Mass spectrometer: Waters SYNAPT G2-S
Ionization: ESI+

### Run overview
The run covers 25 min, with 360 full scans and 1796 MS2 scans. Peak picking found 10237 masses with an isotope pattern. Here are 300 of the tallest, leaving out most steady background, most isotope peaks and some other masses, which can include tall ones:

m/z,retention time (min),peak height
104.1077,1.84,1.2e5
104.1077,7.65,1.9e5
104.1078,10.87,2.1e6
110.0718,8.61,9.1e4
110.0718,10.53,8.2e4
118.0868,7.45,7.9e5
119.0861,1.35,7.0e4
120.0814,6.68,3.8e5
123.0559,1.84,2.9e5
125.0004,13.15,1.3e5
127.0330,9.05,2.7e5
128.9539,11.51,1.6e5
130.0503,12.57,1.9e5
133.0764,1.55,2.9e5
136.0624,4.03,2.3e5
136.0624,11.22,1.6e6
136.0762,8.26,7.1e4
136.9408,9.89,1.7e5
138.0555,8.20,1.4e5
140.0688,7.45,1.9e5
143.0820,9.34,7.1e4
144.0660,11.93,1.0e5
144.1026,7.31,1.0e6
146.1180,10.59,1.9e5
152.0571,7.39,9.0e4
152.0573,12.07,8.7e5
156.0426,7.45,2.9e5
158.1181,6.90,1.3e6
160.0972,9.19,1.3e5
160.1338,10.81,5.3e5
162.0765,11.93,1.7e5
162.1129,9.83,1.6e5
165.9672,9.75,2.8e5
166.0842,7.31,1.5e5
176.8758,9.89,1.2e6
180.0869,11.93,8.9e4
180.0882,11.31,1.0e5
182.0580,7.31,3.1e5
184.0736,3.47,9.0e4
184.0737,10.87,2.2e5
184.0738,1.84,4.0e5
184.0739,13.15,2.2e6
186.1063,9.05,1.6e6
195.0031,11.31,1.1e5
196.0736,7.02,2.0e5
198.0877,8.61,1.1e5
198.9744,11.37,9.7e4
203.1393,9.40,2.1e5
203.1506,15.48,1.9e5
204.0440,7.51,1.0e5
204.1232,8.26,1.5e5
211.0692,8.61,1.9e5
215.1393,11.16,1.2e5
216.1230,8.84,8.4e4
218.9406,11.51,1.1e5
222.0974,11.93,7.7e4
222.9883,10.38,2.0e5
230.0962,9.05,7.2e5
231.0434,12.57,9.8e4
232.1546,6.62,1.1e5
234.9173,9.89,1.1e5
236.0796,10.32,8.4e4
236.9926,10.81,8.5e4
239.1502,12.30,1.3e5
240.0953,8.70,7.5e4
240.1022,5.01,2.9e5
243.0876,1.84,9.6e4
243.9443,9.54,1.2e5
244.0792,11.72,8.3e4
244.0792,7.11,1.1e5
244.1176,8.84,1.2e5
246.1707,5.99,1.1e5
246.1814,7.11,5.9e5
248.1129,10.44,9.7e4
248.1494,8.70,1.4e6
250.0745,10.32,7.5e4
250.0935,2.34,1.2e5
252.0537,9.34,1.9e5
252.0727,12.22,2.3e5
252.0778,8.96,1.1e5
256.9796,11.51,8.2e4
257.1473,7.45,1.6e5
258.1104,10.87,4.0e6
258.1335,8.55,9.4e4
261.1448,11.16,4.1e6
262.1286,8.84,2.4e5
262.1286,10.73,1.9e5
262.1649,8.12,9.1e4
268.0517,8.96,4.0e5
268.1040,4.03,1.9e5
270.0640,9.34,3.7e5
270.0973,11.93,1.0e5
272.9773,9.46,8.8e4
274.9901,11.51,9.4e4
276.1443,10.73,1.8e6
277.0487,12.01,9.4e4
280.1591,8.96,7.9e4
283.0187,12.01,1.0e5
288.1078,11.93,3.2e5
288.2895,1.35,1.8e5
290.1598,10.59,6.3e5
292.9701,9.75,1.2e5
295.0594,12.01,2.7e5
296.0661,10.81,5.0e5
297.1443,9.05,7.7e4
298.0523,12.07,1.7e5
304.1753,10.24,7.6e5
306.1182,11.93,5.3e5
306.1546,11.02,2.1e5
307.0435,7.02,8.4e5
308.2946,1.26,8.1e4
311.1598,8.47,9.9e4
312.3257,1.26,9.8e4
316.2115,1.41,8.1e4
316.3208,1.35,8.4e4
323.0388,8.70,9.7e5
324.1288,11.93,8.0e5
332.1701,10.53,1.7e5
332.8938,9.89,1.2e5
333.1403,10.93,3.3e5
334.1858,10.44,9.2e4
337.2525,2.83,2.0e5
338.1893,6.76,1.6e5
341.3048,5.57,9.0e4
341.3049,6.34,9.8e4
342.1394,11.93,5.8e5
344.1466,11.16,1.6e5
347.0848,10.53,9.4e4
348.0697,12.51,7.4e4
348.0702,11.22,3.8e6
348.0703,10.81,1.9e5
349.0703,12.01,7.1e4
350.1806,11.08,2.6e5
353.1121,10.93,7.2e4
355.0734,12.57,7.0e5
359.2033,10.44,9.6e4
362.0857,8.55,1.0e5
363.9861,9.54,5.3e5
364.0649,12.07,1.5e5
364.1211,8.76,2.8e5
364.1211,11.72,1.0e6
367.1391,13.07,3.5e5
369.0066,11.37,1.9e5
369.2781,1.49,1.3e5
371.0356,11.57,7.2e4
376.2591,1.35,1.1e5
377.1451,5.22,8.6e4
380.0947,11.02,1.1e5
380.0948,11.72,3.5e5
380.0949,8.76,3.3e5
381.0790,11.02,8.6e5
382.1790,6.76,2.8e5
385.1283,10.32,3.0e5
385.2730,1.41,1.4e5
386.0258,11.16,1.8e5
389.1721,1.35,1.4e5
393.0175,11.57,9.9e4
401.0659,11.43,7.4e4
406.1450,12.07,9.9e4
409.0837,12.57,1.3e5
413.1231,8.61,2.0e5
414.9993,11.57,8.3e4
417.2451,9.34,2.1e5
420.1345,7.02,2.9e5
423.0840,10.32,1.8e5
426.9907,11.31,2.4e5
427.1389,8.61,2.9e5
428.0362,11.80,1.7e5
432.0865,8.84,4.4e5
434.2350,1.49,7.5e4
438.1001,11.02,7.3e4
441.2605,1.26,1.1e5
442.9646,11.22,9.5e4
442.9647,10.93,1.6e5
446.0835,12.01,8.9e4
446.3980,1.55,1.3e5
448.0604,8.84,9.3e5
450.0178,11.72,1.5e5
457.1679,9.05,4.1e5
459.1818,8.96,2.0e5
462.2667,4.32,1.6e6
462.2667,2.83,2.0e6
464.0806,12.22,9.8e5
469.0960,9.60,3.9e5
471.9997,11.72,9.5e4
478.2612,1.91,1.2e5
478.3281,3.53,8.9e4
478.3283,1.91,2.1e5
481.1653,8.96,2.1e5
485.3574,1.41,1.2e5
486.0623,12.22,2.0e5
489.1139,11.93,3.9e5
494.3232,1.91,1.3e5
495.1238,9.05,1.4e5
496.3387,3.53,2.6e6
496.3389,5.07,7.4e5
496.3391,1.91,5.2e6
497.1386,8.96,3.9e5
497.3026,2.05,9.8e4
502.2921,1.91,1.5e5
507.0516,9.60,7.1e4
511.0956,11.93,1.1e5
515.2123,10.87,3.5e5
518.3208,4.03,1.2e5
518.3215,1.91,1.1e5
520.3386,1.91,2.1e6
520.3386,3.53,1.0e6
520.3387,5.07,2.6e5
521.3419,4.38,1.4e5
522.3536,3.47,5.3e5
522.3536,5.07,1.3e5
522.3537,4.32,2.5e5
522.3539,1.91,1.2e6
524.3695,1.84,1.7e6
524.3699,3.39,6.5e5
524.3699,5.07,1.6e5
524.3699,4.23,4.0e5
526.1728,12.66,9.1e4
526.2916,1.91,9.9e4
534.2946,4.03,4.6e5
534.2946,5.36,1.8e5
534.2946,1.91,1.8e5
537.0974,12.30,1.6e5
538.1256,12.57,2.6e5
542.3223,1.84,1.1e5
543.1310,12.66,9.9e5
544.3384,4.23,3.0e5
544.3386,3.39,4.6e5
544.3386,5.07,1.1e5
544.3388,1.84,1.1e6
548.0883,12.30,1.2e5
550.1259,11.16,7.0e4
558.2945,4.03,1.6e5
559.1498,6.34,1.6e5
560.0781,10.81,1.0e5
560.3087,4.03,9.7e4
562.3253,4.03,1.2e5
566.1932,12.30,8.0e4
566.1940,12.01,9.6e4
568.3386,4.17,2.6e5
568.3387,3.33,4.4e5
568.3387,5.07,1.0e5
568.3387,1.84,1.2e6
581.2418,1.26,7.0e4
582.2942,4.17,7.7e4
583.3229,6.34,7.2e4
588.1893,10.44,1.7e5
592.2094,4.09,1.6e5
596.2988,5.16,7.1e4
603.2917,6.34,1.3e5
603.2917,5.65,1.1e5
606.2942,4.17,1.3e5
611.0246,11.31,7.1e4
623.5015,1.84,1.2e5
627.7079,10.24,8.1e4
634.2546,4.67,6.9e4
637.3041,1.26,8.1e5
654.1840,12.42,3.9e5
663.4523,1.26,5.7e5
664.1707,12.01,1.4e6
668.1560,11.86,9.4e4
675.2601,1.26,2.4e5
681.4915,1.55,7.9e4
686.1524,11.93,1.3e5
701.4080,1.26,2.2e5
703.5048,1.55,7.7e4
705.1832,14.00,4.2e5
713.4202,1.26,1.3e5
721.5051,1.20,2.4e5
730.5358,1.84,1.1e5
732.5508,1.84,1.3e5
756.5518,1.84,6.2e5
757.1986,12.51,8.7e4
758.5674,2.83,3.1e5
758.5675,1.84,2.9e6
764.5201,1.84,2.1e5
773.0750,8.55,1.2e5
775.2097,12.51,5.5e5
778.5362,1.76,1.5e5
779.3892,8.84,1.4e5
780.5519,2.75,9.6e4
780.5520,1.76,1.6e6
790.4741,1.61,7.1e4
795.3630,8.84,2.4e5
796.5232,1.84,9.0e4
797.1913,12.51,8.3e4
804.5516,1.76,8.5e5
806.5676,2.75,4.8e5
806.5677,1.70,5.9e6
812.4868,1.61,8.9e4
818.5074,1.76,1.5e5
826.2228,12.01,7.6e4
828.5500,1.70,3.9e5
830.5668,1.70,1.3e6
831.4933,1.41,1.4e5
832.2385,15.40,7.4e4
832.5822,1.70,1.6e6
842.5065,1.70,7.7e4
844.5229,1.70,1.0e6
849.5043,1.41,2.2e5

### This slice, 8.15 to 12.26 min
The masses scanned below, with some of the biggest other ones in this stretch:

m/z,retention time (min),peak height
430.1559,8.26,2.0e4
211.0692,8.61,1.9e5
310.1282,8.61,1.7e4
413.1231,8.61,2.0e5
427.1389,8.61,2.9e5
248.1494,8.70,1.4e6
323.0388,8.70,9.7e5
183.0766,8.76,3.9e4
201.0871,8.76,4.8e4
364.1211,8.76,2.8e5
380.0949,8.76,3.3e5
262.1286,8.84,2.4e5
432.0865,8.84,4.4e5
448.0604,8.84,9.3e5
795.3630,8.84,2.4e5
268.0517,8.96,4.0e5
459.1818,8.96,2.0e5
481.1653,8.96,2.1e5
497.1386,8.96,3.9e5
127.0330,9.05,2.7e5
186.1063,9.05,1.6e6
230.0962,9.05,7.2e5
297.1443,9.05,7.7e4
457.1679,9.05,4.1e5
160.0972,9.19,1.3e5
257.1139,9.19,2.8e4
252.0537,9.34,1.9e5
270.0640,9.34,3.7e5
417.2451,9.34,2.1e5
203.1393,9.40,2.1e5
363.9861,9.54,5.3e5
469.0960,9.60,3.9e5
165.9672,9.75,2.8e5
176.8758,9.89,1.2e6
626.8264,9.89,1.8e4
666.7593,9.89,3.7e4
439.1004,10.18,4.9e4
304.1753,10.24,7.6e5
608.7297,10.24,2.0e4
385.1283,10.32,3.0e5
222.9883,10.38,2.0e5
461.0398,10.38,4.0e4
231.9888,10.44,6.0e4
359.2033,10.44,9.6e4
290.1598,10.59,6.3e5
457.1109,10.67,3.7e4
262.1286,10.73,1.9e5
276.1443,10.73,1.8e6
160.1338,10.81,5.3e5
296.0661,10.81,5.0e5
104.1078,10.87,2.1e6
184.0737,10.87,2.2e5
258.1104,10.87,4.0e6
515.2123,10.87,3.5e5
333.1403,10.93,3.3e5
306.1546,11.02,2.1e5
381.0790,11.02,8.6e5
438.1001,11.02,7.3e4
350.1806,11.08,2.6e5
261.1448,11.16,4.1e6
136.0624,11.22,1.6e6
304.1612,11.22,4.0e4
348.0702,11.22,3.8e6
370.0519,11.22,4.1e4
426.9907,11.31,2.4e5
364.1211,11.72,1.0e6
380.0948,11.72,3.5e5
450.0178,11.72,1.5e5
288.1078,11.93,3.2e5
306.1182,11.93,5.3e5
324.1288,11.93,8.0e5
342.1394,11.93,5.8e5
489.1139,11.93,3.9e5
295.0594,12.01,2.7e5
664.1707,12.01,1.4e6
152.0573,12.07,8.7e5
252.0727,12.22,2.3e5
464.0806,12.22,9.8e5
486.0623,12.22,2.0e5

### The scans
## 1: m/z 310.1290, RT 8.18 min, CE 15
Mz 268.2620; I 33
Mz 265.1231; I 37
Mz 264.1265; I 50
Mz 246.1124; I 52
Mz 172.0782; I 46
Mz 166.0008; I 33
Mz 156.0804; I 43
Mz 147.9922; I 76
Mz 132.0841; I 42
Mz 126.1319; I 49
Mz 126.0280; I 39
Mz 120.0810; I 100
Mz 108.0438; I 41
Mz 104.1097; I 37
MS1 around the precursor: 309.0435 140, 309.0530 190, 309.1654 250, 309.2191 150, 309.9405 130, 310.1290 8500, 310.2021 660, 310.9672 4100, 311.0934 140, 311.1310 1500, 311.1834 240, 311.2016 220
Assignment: Best ion formula, uncertain: C15H20NO6+. This scan alone may not settle the call. Much of the strong signal is not assigned to this ion.

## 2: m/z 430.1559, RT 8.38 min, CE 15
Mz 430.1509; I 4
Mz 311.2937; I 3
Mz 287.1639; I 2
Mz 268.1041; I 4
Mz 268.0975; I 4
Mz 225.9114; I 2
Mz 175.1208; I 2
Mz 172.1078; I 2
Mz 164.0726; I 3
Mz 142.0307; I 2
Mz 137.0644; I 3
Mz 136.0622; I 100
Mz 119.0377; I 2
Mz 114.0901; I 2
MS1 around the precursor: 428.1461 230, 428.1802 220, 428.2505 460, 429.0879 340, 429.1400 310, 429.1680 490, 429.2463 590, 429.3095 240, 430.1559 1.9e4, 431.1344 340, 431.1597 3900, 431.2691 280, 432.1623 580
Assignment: Ion C16H24N5O9+, likely [M+H]+ of C16H23N5O9; structure open. Likely class: Purine nucleosides.
Ranked candidates for C16H23N5O9 [M+H]+: Nc1ncnc2c1ncn2C1OC(CO)C(OC2OC(CO)C(O)C(O)C2O)C1O (0.22); Nc1ncnc2c1ncn2C1OC(COC2OC(CO)C(O)C(O)C2O)C(O)C1O (in silico) (0.13); not listed (0.65)
Annotated peaks: m/z 136.0622 C5H6N5+

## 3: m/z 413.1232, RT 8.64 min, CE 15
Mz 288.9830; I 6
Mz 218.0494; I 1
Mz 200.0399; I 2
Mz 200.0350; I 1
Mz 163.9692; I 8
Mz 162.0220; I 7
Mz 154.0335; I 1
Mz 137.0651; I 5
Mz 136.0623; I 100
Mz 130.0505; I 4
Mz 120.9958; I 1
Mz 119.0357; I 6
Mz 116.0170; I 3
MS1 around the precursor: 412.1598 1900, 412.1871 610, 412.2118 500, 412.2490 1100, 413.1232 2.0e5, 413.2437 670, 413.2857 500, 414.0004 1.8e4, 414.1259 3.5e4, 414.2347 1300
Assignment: Ion C15H21N6O6S+, likely [M+H]+ of C15H20N6O6S; structure open. Likely class: 5'-deoxyribonucleosides.
Ranked candidates for C15H20N6O6S [M+H]+: CC(=O)NC(CSCC1OC(n2cnc3c(N)ncnc32)C(O)C1O)C(=O)O (in silico) (0.22); not listed (0.78)
Annotated peaks: m/z 162.0220 C5H8NO3S+; m/z 136.0623 C5H6N5+; m/z 130.0505 C5H8NO3+; m/z 119.0357 C5H3N4+

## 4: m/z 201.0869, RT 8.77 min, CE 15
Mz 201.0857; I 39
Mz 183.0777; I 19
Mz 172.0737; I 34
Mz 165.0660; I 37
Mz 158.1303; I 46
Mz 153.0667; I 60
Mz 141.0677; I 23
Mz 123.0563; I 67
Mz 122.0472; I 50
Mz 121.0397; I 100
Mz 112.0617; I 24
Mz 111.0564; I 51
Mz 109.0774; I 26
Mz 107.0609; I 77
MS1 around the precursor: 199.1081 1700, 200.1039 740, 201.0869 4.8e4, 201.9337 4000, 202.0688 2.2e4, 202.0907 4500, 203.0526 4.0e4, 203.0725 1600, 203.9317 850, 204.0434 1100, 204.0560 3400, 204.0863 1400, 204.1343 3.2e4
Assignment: Ion C8H13N2O4+, likely [M+H]+ of C8H12N2O4; structure open.
Ranked candidates for C8H12N2O4 [M+H]+: mannoimidazole, OCC1C(O)C(O)C(O)c2nccn21 (0.09); 1-[5-(1,2-dihydroxyethyl)pyrazin-2-yl]ethane-1,2-diol, OCC(O)c1cnc(C(O)CO)cn1 (0.06); OCc1cnc2n1CC(O)C(O)C2O (0.04); not listed (0.81)
Annotated peaks: m/z 201.0857 C8H13N2O4+ precursor; m/z 183.0777 C8H11N2O3+; m/z 165.0660 C8H9N2O2+; m/z 153.0667 C7H9N2O2+; m/z 123.0563 C6H7N2O+; m/z 122.0472 C6H6N2O+•; m/z 121.0397 C6H5N2O+; m/z 111.0564 C5H7N2O+; m/z 107.0609 C6H7N2+

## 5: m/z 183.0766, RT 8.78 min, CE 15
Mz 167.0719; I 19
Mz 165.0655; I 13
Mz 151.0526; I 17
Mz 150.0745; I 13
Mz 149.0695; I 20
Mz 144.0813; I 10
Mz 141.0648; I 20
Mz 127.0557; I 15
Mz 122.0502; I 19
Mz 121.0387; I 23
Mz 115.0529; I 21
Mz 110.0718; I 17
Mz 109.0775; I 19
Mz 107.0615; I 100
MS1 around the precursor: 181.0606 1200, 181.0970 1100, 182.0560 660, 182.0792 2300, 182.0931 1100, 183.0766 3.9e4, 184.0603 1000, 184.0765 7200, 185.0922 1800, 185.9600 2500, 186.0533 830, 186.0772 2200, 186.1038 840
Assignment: Elutes with scan 4, and together they fit one molecule, C8H12N2O4, as [M+H]+ there and [M+H-H2O]+ here. That would make the ion C8H11N2O3+.

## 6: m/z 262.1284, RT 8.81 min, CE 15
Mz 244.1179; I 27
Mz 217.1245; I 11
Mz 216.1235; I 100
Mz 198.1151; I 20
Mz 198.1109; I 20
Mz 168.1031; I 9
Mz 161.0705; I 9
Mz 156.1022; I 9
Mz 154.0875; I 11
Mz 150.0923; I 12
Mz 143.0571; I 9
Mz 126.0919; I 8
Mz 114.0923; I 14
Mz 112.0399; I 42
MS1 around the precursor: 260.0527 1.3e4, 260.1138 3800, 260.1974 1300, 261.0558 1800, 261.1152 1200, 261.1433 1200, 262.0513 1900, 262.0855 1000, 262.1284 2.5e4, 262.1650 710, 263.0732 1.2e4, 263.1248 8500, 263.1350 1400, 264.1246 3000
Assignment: Ion formula C11H20NO6+; adduct and structure open. Likely class: Carboxylic acids and derivatives.
Ranked candidates for C11H21NO7 [M+H-H2O]+: CC(C)C(NCC(=O)C(O)C(O)C(O)CO)C(=O)O (0.14); N-(1-deoxy-fructopyranos-1-yl)-valine betaine, CC(C)C(NCC1(O)OCC(O)C(O)C1O)C(=O)O (0.08); N-(1-Deoxy-1-fructosyl)valine, CC(C)C(NCC1(O)OC(CO)C(O)C1O)C(=O)O (0.07); not listed (0.71)
Annotated peaks: m/z 244.1179 C11H18NO5+; m/z 216.1235 C10H18NO4+; m/z 168.1031 C9H14NO2+; m/z 156.1022 C8H14NO2+; m/z 154.0875 C8H12NO2+; m/z 150.0923 C9H12NO+; m/z 126.0919 C7H12NO+; m/z 114.0923 C6H12NO+; m/z 112.0399 C5H6NO2+

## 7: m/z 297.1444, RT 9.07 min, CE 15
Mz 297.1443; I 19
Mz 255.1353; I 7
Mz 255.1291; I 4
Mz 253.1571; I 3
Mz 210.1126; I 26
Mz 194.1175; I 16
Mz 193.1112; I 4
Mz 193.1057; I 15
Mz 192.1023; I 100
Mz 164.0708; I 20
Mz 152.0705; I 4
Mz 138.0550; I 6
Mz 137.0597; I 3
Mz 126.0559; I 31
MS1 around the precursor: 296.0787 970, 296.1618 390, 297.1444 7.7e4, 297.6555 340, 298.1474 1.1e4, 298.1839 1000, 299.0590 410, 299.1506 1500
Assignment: Best ion formula, uncertain: C14H21N2O5+. Likely class: Carboxylic acids and derivatives.
Ranked candidates for C14H20N2O5 [M+H]+: CC(=O)NC(CCCCn1cc(O)c(=O)cc1C)C(=O)O (in silico) (0.09); CC(=O)NC(CCCCn1ccc(=O)c(O)c1C)C(=O)O (in silico) (0.04); not listed (0.87)
Annotated peaks: m/z 297.1443 C14H21N2O5+ precursor; m/z 255.1353 C12H19N2O4+; m/z 210.1126 C11H16NO3+; m/z 194.1175 C11H16NO2+; m/z 192.1023 C11H14NO2+; m/z 164.0708 C9H10NO2+; m/z 152.0705 C8H10NO2+; m/z 138.0550 C7H8NO2+; m/z 126.0559 C6H8NO2+

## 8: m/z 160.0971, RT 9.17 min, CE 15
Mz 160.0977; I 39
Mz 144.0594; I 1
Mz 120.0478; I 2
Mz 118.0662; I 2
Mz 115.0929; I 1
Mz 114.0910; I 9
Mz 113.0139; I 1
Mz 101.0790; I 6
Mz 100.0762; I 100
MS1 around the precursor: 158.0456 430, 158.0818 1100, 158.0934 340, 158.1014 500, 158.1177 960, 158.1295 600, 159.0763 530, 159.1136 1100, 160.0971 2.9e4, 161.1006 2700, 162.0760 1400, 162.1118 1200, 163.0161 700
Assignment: Ion C7H14NO3+, likely [M+H]+ of C7H13NO3; structure open.
Annotated peaks: m/z 160.0977 C7H14NO3+ precursor; m/z 114.0910 C6H12NO+; m/z 100.0762 C5H10NO+

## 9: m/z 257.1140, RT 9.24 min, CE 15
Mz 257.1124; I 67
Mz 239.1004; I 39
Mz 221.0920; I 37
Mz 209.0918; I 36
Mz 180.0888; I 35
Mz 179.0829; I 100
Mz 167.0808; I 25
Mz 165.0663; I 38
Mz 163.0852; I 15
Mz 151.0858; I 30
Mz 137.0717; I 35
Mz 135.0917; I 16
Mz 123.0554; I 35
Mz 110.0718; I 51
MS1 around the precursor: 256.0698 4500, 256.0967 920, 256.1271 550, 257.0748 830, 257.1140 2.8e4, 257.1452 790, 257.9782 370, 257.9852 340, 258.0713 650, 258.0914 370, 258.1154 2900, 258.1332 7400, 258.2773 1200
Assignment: Small ions: 137.0717 C7H9N2O+, 135.0917 C8H11N2+.

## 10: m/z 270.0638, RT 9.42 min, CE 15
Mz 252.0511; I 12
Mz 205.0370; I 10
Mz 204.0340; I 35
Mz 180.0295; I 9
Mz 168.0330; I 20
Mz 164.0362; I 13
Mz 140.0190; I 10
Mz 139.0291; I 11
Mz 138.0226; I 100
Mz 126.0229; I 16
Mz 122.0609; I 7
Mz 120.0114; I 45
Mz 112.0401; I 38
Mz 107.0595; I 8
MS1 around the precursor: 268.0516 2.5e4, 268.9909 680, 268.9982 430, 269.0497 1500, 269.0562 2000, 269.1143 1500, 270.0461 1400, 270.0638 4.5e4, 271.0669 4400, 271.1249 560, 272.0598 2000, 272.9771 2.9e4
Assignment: Ion formula C8H16NO7S+; adduct and structure open.
Ranked candidates for C8H17NO8S [M+H-H2O]+: O=C(CNCCS(=O)(=O)O)C(O)C(O)C(O)CO (0.35); not listed (0.65)
Annotated peaks: m/z 204.0340 C7H10NO4S+; m/z 180.0295 C8H6NO4+; m/z 168.0330 C4H10NO4S+; m/z 140.0190 C2H6NO6+; m/z 138.0226 C3H8NO3S+; m/z 126.0229 C2H8NO3S+; m/z 122.0609 C7H8NO+; m/z 120.0114 C3H6NO2S+; m/z 112.0401 C5H6NO2+

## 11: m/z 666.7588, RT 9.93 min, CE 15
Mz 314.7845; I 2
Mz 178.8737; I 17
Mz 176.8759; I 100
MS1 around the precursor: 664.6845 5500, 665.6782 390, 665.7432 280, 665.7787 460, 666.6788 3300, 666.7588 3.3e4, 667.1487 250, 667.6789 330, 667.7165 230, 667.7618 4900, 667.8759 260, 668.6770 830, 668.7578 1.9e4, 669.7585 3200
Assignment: Likely inorganic or metal-containing ion.

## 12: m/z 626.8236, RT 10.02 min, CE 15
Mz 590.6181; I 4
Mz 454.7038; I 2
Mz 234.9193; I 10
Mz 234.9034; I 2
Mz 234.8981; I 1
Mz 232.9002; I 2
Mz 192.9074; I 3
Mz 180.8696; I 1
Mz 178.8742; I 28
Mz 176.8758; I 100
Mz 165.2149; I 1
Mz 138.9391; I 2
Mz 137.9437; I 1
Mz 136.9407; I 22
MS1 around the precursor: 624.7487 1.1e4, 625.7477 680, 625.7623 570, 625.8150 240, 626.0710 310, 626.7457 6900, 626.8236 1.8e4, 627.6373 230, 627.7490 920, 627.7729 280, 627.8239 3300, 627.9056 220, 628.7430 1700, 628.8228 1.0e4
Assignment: Likely inorganic or metal-containing ion.

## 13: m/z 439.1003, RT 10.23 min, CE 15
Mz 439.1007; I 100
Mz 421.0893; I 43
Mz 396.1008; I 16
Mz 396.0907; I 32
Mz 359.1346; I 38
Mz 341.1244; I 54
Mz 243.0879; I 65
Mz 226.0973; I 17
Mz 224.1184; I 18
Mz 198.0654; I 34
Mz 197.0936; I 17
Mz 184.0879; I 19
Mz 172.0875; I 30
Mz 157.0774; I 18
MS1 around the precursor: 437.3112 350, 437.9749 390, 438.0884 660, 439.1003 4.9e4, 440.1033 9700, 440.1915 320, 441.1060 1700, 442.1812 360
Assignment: Ion C17H20N4O8P+, likely [M+H]+ of C17H19N4O8P; structure open.
Annotated peaks: m/z 439.1007 C17H20N4O8P+ precursor; m/z 359.1346 C17H19N4O5+; m/z 341.1244 C17H17N4O4+; m/z 224.1184 C14H14N3+; m/z 198.0654 C4H13N3O4P+; m/z 184.0879 C11H10N3+; m/z 172.0875 C10H10N3+

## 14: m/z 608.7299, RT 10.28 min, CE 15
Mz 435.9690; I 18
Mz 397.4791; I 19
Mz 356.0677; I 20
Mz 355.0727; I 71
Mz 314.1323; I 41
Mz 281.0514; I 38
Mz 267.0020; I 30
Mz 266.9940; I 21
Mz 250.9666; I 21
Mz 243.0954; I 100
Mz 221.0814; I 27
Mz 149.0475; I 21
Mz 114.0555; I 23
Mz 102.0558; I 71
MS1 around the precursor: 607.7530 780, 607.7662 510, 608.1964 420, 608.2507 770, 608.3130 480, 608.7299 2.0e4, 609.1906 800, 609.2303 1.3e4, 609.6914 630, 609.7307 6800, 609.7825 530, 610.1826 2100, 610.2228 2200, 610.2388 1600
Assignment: Small ions: 114.0555 C5H8NO2+, 102.0558 C4H8NO2+. The spectrum may be mixed.

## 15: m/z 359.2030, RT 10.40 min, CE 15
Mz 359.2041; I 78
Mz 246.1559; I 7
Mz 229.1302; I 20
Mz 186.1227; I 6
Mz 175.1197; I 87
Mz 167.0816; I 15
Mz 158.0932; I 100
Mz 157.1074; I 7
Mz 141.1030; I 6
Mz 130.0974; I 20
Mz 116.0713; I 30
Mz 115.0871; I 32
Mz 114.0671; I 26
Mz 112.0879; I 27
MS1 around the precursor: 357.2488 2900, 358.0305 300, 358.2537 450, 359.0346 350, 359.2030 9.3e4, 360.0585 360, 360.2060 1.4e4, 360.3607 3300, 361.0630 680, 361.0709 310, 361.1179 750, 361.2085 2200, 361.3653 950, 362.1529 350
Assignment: Ion C14H27N6O5+, likely [M+H]+ of C14H26N6O5; structure open.
Annotated peaks: m/z 359.2041 C14H27N6O5+ precursor; m/z 246.1559 C9H20N5O3+; m/z 229.1302 C9H17N4O3+; m/z 175.1197 C6H15N4O2+; m/z 167.0816 C8H11N2O2+; m/z 158.0932 C6H12N3O2+; m/z 141.1030 C7H13N2O+; m/z 130.0974 C5H12N3O+; m/z 116.0713 C5H10NO2+; m/z 115.0871 C5H11N2O+; m/z 114.0671 C4H8N3O+; m/z 112.0879 C5H10N3+

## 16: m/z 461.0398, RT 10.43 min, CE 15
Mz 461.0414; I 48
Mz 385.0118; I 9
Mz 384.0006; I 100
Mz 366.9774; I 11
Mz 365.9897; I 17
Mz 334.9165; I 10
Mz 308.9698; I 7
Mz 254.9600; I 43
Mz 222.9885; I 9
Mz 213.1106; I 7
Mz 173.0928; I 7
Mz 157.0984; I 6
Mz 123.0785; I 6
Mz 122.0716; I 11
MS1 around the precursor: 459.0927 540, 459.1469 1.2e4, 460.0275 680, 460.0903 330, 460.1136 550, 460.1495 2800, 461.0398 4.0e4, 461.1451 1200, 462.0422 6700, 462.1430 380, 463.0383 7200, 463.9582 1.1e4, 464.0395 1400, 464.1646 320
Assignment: Tentative formulas, best first: C10H19N6O9P2S+, score 0.76. The first would be C10H18N6O9P2S as [M+H]+. If C10H19N6O9P2S+: fragments: 365.9897 C9H10N3O9P2+, 213.1106 C7H13N6O2+, 173.0928 C7H13N2O3+, 157.0984 C7H13N2O2+, 122.0716 C6H8N3+.

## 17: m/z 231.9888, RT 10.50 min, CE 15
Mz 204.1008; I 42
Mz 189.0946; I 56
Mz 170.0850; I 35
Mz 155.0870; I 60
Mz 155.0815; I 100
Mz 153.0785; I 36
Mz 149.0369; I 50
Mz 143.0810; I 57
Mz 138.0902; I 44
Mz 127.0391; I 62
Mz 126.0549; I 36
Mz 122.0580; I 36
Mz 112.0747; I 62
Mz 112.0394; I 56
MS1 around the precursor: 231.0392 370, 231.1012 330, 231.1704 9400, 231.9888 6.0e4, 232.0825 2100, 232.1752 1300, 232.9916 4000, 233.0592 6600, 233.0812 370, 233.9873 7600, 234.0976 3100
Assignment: No confident match or formula.

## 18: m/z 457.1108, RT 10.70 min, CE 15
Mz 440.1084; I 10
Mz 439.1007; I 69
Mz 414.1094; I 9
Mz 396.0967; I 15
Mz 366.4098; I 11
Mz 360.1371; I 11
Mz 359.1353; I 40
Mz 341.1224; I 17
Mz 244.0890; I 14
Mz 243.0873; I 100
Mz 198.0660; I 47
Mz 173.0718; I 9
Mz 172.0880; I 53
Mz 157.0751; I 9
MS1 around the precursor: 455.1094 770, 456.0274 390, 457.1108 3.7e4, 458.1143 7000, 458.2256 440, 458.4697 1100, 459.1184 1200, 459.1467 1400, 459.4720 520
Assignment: Ion C17H22N4O9P+, likely [M+H]+ of C17H21N4O9P; structure open. Likely class: Pteridines and derivatives.
Ranked candidates for C17H21N4O9P [M+H]+: flavin mononucleotide, Cc1cc2nc3c(O)nc(=O)nc-3n(CC(O)C(O)C(O)COP(=O)(O)O)c2cc1C (0.29); Cc1cc2nc3c(=O)[nH]c(=O)nc-3n(CC(O)C(O)C(CO)OP(=O)(O)O)c2cc1C (0.06); Cc1ccc2c(nc3c(=O)[nH]c(=O)nc-3n2CC(O)C(O)C(O)COP(=O)(O)O)c1C (0.06); Cc1cc2nc3c(=O)[nH]c(=O)nc-3n(CC(O)C(OP(=O)(O)O)C(O)CO)c2cc1C (0.06); Cc1cc2nc3c(=O)n(P(=O)(O)O)c(=O)nc-3n(CC(O)C(O)C(O)CO)c2cc1C (0.05); not listed (0.48)
Annotated peaks: m/z 439.1007 C17H20N4O8P+; m/z 414.1094 C16H21N3O8P+; m/z 396.0967 C16H19N3O7P+; m/z 359.1353 C17H19N4O5+; m/z 173.0718 C10H9N2O+; m/z 172.0880 C10H10N3+; m/z 157.0751 C3H14N2O3P+

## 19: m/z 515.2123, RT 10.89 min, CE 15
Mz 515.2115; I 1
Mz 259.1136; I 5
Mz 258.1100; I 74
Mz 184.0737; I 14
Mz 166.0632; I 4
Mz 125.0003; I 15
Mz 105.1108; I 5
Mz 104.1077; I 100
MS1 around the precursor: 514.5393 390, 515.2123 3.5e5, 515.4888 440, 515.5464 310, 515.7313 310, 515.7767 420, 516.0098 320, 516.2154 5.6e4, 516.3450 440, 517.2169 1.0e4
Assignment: Ion formula C16H41N2O12P2+; adduct and structure open. Likely class: Glycerophospholipids.
Annotated peaks: m/z 515.2115 C16H41N2O12P2+ precursor; m/z 258.1100 C8H21NO6P+; m/z 184.0737 C5H15NO4P+; m/z 125.0003 C2H6O4P+; m/z 104.1077 C5H14NO+

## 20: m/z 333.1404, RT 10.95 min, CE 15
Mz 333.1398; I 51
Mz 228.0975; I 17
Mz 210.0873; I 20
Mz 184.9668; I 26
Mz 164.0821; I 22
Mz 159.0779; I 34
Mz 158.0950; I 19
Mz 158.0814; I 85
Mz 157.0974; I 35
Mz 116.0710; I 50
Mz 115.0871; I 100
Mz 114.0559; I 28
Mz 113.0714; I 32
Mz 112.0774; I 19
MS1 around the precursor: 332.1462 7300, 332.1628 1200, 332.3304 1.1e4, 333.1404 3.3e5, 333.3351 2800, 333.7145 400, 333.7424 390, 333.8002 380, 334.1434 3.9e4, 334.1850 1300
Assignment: Ion C12H21N4O7+, likely [M+H]+ of C12H20N4O7; structure open. Likely class: Carboxylic acids and derivatives.
Ranked candidates for C12H20N4O7 [M+H]+: CC(=O)NC(CCCNC(=N)NC(CC(=O)O)C(=O)O)C(=O)O (in silico) (0.22); not listed (0.78)
Annotated peaks: m/z 333.1398 C12H21N4O7+ precursor; m/z 228.0975 C9H14N3O4+; m/z 210.0873 C9H12N3O3+; m/z 164.0821 C8H10N3O+; m/z 159.0779 C6H11N2O3+; m/z 158.0814 C7H12NO3+; m/z 157.0974 C7H13N2O2+; m/z 116.0710 C5H10NO2+; m/z 115.0871 C5H11N2O+; m/z 114.0559 C5H8NO2+; m/z 113.0714 C5H9N2O+

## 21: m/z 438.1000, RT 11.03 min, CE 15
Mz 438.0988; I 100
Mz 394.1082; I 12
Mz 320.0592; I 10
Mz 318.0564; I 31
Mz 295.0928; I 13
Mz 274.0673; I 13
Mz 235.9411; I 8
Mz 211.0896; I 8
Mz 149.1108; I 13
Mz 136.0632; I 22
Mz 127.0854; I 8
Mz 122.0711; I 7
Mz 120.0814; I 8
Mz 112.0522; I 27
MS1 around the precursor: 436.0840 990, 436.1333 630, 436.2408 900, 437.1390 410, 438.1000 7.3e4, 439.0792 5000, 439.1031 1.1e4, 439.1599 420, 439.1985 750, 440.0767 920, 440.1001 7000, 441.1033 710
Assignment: Small ions: 122.0711 C6H8N3+, 120.0814 C8H10N+. Possible markers: 120.0814 (phenylalanine immonium).

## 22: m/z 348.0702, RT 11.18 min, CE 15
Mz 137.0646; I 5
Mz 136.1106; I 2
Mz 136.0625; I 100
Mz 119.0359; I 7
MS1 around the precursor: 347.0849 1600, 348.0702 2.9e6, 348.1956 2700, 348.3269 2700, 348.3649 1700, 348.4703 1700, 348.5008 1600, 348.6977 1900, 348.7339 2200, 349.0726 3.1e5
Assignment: Likely adenosine 5'-monophosphate, Nc1ncnc2c1ncn2C1OC(COP(=O)(O)O)C(O)C1O or a close isomer (C10H14N5O7P, [M+H]+).
Ranked candidates for C10H14N5O7P [M+H]+: adenosine 5'-monophosphate, Nc1ncnc2c1ncn2C1OC(COP(=O)(O)O)C(O)C1O (0.30); 3'-AMP, Nc1ncnc2c1ncn2C1OC(CO)C(OP(=O)(O)O)C1O (0.05); 2'-Adenylic acid, Nc1ncnc2c1ncn2C1OC(CO)C(O)C1OP(=O)(O)O (0.04); not listed (0.61)
Annotated peaks: m/z 136.0625 C5H6N5+; m/z 119.0359 C5H3N4+

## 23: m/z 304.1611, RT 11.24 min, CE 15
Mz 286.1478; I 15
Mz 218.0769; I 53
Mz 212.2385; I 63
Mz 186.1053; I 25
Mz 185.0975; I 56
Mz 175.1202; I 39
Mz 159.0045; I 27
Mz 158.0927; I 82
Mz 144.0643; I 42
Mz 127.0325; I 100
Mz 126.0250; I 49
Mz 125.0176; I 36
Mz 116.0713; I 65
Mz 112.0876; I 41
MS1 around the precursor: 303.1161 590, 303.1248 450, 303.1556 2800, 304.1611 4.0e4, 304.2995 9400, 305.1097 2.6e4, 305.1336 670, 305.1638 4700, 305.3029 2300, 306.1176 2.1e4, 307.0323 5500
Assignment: Best ion formula, uncertain: C11H22N5O5+.

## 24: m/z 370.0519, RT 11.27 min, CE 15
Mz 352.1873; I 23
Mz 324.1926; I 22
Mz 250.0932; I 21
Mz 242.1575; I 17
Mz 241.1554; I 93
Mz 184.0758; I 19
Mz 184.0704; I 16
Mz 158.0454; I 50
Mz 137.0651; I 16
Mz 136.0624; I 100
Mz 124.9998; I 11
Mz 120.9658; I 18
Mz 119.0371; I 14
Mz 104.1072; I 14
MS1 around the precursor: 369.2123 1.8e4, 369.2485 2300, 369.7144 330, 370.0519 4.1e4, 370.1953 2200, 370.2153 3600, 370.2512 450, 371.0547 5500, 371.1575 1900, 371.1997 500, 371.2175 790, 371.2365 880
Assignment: Comes out with scan 22, and the two masses fit one molecule, C10H14N5O7P, as [M+H]+ there and [M+Na]+ here. [M+Na]+ of C10H14N5O7P; a weak lead is adenosine 5'-monophosphate, Nc1ncnc2c1ncn2C1OC(COP(=O)(O)O)C(O)C1O or something close to it.

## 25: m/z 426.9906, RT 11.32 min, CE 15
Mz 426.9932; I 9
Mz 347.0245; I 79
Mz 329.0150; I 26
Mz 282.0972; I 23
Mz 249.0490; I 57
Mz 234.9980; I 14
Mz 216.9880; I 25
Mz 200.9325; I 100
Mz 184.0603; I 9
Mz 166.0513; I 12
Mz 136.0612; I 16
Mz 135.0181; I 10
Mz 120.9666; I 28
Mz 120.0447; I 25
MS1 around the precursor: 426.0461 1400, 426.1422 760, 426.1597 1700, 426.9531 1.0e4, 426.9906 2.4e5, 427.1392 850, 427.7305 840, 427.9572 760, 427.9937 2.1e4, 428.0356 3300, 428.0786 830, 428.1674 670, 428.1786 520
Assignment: Formula C9H14N2O12P2, ion [M+Na]+. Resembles Uridine 5'-diphosphate (O=c1nc(O)ccn1C1OC(COP(=O)(O)OP(=O)(O)O)C(O)C1O) but not peak for peak; possibly an isomer. Class: Pyrimidine nucleotides.
Annotated peaks: m/z 426.9932 C9H14N2NaO12P2+ precursor; m/z 347.0245 C9H13N2NaO9P+; m/z 329.0150 C9H11N2NaO8P+; m/z 216.9880 C5H7NaO6P+; m/z 184.0603 C8H10NO4+; m/z 166.0513 C8H8NO3+; m/z 135.0181 C2H9NaO3P+

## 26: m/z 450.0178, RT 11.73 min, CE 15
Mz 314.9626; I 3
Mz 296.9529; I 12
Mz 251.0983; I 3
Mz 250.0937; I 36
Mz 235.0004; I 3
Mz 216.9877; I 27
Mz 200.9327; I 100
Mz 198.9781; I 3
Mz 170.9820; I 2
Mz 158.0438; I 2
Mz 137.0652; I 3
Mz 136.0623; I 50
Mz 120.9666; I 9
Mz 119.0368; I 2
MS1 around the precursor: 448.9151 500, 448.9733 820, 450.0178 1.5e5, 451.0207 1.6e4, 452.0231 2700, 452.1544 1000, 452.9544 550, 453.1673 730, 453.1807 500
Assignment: C10H15N5O10P2, seen as [M+Na]+. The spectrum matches Adenosine 5'-diphosphate, Nc1ncnc2c1ncn2C1OC(COP(=O)(O)OP(=O)(O)O)C(O)C1O (MSI level 2). Belongs to Nucleosides, nucleotides, and analogues > Purine nucleotides.
Annotated peaks: m/z 216.9877 C5H7NaO6P+; m/z 136.0623 C5H6N5+ protonated adenine

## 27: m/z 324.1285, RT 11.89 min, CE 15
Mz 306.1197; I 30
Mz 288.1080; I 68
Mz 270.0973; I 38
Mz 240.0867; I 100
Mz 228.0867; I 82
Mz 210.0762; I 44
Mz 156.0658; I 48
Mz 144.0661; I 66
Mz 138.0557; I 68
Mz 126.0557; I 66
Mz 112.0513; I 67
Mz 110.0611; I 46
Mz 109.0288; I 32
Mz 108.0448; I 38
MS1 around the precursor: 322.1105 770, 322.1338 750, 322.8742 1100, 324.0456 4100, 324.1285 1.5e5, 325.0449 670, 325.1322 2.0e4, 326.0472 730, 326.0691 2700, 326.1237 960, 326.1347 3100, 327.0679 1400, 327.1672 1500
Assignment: Ion formula C12H22NO9+; adduct and structure open.
Annotated peaks: m/z 306.1197 C12H20NO8+; m/z 288.1080 C12H18NO7+; m/z 270.0973 C12H16NO6+; m/z 240.0867 C11H14NO5+; m/z 228.0867 C10H14NO5+; m/z 210.0762 C10H12NO4+; m/z 156.0658 C7H10NO3+; m/z 144.0661 C6H10NO3+; m/z 138.0557 C7H8NO2+; m/z 126.0557 C6H8NO2+; m/z 110.0611 C6H8NO+; m/z 109.0288 C6H5O2+; m/z 108.0448 C6H6NO+

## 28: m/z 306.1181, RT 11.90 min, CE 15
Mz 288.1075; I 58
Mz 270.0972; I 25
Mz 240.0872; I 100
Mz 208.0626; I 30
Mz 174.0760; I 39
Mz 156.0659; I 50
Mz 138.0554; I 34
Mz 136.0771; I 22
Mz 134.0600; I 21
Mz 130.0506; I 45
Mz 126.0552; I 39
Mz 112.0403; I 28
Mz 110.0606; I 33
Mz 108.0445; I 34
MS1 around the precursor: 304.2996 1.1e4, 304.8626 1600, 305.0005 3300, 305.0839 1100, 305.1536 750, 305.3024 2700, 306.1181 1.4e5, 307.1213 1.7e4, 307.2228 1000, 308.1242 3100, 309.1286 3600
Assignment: Appears at about the same time as scan 27, and the two masses fit one molecule, C12H21NO9, as [M+H]+ there and [M+H-H2O]+ here. The ion is then C12H20NO8+.
Annotated peaks: m/z 288.1075 C12H18NO7+; m/z 270.0972 C12H16NO6+; m/z 240.0872 C11H14NO5+; m/z 174.0760 C7H12NO4+; m/z 156.0659 C7H10NO3+; m/z 138.0554 C7H8NO2+; m/z 136.0771 C8H10NO+; m/z 134.0600 C8H8NO+; m/z 130.0506 C5H8NO3+; m/z 126.0552 C6H8NO2+; m/z 112.0403 C5H6NO2+; m/z 110.0606 C6H8NO+; m/z 108.0445 C6H6NO+

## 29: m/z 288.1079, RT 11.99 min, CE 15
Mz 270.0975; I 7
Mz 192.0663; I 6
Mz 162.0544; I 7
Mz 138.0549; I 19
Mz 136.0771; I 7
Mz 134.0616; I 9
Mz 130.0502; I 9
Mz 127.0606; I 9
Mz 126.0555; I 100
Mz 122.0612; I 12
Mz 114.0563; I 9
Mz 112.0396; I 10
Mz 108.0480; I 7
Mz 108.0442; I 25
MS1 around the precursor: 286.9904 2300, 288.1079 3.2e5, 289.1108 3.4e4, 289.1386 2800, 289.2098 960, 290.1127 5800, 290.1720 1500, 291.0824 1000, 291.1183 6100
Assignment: Elutes with scan 27, and the two masses fit one molecule, C12H21NO9, as [M+H]+ there and [M+H-2H2O]+ here. That would make the ion C12H18NO7+.
Annotated peaks: m/z 270.0975 C12H16NO6+; m/z 192.0663 C10H10NO3+; m/z 138.0549 C7H8NO2+; m/z 136.0771 C8H10NO+; m/z 130.0502 C5H8NO3+; m/z 126.0555 C6H8NO2+; m/z 122.0612 C7H8NO+; m/z 114.0563 C5H8NO2+; m/z 112.0396 C5H6NO2+; m/z 108.0442 C6H6NO+

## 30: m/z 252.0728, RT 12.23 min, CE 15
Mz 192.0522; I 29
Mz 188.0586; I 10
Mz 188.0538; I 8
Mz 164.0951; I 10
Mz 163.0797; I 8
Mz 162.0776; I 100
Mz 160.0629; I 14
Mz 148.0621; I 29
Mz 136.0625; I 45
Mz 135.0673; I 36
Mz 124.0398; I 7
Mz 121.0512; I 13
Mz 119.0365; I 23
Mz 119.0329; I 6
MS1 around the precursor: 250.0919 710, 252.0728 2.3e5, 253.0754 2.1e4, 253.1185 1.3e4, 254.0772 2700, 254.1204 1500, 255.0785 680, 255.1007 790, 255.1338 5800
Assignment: Ion formula C9H10N5O4+; adduct and structure open. Likely class: Carboxylic acids and derivatives.
Annotated peaks: m/z 192.0522 C7H6N5O2+; m/z 162.0776 C7H8N5+; m/z 160.0629 C7H6N5+; m/z 148.0621 C6H6N5+; m/z 136.0625 C5H6N5+; m/z 135.0673 C6H7N4+; m/z 124.0398 C6H6NO2+; m/z 121.0512 C5H5N4+; m/z 119.0365 C5H3N4+

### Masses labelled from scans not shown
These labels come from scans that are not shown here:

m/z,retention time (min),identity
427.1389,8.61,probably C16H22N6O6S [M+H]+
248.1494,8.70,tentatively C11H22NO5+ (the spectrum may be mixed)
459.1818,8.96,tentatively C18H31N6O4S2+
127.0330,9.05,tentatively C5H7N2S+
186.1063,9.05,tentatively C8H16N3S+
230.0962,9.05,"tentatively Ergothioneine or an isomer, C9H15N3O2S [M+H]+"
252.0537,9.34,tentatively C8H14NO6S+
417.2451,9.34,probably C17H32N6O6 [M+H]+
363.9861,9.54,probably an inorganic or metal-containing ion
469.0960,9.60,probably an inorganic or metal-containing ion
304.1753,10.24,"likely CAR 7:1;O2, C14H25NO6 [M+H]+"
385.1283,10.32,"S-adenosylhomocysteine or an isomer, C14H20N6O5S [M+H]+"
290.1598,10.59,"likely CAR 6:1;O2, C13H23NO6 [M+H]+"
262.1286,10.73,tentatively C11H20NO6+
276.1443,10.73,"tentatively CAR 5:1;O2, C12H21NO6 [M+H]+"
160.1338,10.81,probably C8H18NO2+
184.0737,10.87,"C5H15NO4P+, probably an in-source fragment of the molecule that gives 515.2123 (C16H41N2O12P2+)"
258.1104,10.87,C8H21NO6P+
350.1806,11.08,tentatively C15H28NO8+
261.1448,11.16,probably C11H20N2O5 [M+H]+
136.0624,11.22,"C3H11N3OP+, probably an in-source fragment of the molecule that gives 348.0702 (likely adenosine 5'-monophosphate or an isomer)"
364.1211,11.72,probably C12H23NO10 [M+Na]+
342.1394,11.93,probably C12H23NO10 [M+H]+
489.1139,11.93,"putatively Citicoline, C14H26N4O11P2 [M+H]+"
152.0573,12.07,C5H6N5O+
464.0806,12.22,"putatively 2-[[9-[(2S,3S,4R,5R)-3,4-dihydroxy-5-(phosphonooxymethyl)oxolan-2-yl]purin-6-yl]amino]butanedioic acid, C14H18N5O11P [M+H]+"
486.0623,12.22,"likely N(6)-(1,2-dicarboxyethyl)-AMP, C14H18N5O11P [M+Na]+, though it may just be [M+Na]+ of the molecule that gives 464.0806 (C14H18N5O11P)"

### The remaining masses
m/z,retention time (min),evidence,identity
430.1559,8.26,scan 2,probably C16H23N5O9 [M+H]+
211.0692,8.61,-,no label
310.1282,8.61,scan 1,tentatively C15H20NO6+ (the spectrum may be mixed)
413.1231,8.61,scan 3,probably C15H20N6O6S [M+H]+
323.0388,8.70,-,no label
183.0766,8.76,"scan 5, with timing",probably [M+H-H2O]+ of the molecule that gives 201.0871 (C8H12N2O4)
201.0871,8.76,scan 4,probably C8H12N2O4 [M+H]+
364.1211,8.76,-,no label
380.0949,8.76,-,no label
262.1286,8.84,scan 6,C11H20NO6+
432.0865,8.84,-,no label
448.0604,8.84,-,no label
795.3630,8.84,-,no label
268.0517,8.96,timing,probably [M+K]+ of the molecule that gives 230.0962 (tentatively Ergothioneine or an isomer)
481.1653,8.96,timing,probably [2M+Na]+ of the molecule that gives 230.0962 (tentatively Ergothioneine or an isomer)
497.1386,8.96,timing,probably [M+K]+ of the molecule that gives 459.1818 (tentatively C18H30N6O4S2)
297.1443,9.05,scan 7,tentatively C14H21N2O5+
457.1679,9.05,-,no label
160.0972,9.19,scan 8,probably C7H13NO3 [M+H]+
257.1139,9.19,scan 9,no label
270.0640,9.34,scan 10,C8H16NO7S+
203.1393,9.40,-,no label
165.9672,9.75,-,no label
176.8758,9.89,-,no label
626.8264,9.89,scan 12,probably an inorganic or metal-containing ion
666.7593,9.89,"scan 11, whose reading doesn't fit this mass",no label
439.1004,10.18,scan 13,probably C17H19N4O8P [M+H]+
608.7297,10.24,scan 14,no label
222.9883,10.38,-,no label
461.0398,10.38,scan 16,no label
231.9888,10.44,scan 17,no label
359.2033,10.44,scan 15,probably C14H26N6O5 [M+H]+
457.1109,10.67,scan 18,probably C17H21N4O9P [M+H]+
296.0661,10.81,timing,probably [M+K]+ of the molecule that gives 258.1104 (C8H20NO6P)
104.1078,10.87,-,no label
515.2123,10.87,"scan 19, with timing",probably [2M+H]+ of the molecule that gives 258.1104 (C8H20NO6P)
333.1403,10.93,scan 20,probably C12H20N4O7 [M+H]+
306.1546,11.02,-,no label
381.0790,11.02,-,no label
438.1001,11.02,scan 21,no label
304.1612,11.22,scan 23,tentatively C11H22N5O5+
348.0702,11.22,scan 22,"likely adenosine 5'-monophosphate or an isomer, C10H14N5O7P [M+H]+"
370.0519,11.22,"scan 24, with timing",probably [M+Na]+ of the molecule that gives 348.0702 (likely adenosine 5'-monophosphate or an isomer)
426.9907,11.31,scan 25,"tentatively Uridine 5'-diphosphate or an isomer, C9H14N2O12P2 [M+Na]+"
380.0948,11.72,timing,probably [M+K]+ of the molecule that gives 364.1211 (C12H23NO10)
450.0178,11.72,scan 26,"putatively Adenosine 5'-diphosphate, C10H15N5O10P2 [M+Na]+"
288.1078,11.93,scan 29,C12H18NO7+
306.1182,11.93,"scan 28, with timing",probably [M+H-2H2O]+ of the molecule that gives 342.1394 (C12H23NO10)
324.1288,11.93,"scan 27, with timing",probably [M+H-H2O]+ of the molecule that gives 342.1394 (C12H23NO10)
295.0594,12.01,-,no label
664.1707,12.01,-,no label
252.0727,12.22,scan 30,C9H10N5O4+

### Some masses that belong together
- At 8.76 min, 2 masses probably come from one molecule, C8H12N2O4: 201.0871 [M+H]+ and 183.0766 [M+H-H2O]+.
- At 8.96 min, 2 masses probably come from one molecule, C18H30N6O4S2: 459.1818 [M+H]+ and 497.1386 [M+K]+.
- At 9.05 min, 3 masses probably come from one molecule, tentatively Ergothioneine or an isomer (C9H15N3O2S): 230.0962 [M+H]+, 268.0517 [M+K]+ and 481.1653 [2M+Na]+.
- At 10.87 min, 3 masses probably come from one molecule, C8H20NO6P: 258.1104 [M+H]+, 296.0661 [M+K]+ and 515.2123 [2M+H]+.
- At 11.22 min, 3 masses probably come from one molecule, likely adenosine 5'-monophosphate or an isomer (C10H14N5O7P): 348.0702 [M+H]+, 370.0519 [M+Na]+ and 136.0624 fragment.
- At 11.72 min, 2 masses probably come from one molecule, C12H23NO10: 364.1211 [M+Na]+ and 380.0948 [M+K]+.
- At 11.93 min, 3 masses probably come from one molecule, C12H23NO10: 342.1394 [M+H]+, 324.1288 [M+H-H2O]+ and 306.1182 [M+H-2H2O]+.